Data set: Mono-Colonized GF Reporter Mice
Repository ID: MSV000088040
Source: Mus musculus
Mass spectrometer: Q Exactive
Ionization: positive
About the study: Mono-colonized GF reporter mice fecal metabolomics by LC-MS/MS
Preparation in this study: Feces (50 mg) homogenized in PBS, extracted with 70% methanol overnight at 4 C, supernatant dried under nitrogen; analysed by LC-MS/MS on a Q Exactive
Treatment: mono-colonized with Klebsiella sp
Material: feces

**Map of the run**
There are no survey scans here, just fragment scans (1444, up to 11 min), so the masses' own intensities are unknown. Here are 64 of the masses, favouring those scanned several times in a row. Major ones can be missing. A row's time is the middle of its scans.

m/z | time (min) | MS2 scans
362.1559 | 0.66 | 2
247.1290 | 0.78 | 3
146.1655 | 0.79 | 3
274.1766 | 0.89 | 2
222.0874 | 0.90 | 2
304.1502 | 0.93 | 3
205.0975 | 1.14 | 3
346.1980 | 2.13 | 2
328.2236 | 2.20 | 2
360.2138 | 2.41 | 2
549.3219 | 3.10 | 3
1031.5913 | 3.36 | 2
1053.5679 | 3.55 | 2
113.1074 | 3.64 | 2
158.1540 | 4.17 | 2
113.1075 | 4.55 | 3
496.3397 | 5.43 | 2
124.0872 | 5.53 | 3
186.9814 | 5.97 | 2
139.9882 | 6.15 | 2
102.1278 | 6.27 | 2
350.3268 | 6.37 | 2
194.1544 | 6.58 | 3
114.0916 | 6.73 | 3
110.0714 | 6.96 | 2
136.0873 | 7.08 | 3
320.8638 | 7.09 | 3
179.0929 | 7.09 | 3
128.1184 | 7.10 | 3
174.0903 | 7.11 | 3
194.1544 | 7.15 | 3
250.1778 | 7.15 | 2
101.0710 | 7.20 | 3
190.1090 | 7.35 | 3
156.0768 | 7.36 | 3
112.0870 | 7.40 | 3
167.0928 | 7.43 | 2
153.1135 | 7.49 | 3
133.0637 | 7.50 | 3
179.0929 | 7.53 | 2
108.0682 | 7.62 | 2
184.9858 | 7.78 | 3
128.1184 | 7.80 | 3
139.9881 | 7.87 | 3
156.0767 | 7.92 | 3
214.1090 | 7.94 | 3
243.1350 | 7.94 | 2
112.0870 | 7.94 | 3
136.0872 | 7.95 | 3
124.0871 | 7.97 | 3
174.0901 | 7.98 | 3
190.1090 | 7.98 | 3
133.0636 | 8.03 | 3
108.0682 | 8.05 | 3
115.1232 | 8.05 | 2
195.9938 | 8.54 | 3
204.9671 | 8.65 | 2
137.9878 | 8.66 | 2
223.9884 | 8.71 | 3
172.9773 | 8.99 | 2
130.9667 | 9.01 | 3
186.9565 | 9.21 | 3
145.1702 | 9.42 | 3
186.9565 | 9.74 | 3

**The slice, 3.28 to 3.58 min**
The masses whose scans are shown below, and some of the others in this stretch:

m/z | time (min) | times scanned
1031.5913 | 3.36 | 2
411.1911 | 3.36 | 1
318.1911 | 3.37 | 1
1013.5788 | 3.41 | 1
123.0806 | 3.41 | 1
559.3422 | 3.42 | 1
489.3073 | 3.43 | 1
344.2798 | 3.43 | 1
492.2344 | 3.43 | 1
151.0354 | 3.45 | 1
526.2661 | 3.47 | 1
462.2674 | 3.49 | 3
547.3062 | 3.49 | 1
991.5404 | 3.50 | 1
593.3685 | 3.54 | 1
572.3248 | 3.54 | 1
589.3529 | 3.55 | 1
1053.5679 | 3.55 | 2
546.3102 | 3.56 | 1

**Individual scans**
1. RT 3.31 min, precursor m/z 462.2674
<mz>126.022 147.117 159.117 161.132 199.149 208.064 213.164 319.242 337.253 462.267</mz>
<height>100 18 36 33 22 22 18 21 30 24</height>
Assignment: Tentative composition C26H40NO4S+. May be an in-source fragment.
Peak assignments:
- 126.022 C2H8NO3S+
- 147.117 C11H15+
- 159.117 C12H15+
- 161.132 C12H17+
- 199.149 C15H19+
- 208.064 C7H14NO4S+
- 213.164 C16H21+
- 319.242 C24H31+
- 337.253 C24H33O+
- 462.267 precursor

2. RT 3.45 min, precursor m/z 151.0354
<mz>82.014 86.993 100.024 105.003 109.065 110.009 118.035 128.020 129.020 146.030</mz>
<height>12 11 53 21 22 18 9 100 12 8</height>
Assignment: Likely magnesium adduct ion: MgC5H7N2O2+.

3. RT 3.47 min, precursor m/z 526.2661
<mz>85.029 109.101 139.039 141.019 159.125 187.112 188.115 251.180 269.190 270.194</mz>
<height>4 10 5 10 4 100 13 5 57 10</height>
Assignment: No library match. No confident formula. Small ions: 141.019 C6H5O4+, 139.039 C7H7O3+, 109.101 C8H13+.

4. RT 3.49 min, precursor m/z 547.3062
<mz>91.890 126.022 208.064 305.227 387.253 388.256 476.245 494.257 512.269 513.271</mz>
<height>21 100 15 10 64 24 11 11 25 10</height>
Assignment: Likely formula C26H43NO8S ([M+NH4]+, ion C26H47N2O8S+). This scan alone may not settle the call.
Peak assignments:
- 126.022 C2H8NO3S+
- 208.064 C7H14NO4S+
- 387.253 C24H35O4+
- 476.245 C26H38NO5S+
- 494.257 C26H40NO6S+
- 512.269 C26H42NO7S+

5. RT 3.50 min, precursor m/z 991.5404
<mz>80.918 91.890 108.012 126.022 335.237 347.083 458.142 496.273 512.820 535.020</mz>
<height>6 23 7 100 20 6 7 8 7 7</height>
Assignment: Tentative composition C52H83N2O12S2+. This ion alone may not settle the call.
Peak assignments:
- 108.012 C2H6NO2S+
- 126.022 C2H8NO3S+
- 458.142 C27H24NO4S+

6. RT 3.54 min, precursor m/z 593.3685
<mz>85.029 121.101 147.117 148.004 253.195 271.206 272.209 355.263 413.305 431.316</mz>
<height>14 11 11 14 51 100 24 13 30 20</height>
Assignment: Composition C33H53O9+; not identified further. This scan alone may not settle the call.
Peak assignments:
- 85.029 C4H5O2+
- 121.101 C9H13+
- 147.117 C11H15+
- 253.195 C19H25+
- 271.206 C19H27O+
- 355.263 C24H35O2+
- 413.305 C27H41O3+
- 431.316 C27H43O4+

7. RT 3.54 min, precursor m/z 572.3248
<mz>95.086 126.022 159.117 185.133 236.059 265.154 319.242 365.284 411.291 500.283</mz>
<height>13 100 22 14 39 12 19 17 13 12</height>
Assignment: Likely formula C29H49NO8S ([M+H]+, ion C29H50NO8S+).
Peak assignments:
- 95.086 C7H11+
- 126.022 C2H8NO3S+
- 159.117 C12H15+
- 185.133 C14H17+
- 236.059 C8H14NO5S+
- 365.284 C26H37O+
- 411.291 C27H39O3+
- 500.283 C29H42NO4S+

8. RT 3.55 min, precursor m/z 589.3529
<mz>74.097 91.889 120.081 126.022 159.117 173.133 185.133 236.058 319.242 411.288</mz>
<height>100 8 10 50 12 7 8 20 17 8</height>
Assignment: Elutes with scan 7, and the two masses fit one molecule, C29H49NO8S, as [M+H]+ there and [M+NH4]+ here. So this ion is probably C29H53N2O8S+.
Peak assignments:
- 74.097 C4H12N+
- 120.081 C8H10N+
- 126.022 C2H8NO3S+
- 159.117 C12H15+
- 173.133 C13H17+
- 185.133 C14H17+
- 236.058 C8H14NO5S+
- 411.288 C19H43N2O5S+

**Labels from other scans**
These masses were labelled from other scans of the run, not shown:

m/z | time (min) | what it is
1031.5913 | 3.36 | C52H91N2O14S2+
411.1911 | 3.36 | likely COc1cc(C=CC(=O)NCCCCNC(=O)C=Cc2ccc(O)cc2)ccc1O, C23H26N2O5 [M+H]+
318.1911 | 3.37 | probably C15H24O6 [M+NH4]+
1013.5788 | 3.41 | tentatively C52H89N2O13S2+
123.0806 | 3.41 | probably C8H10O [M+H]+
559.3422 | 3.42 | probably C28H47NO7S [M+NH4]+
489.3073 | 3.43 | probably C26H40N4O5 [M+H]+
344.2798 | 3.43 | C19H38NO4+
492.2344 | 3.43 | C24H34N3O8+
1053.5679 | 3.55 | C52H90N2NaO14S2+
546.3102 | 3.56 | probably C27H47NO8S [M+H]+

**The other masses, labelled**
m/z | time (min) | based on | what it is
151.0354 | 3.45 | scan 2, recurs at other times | probably a magnesium adduct ion (perhaps background, or a peak's tail)
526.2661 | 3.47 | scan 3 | unknown
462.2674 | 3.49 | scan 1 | tentatively C26H40NO4S+
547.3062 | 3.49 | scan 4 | probably C26H43NO8S [M+NH4]+
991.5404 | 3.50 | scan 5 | tentatively C52H83N2O12S2+
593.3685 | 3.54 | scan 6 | probably C33H53O9+
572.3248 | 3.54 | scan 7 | probably C29H49NO8S [M+H]+
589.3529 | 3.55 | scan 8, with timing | probably [M+NH4]+ of the molecule that gives 572.3248 (C29H49NO8S)

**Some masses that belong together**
- At 3.54 min, 2 masses probably come from one molecule, C29H49NO8S: 572.3248 [M+H]+ and 589.3529 [M+NH4]+.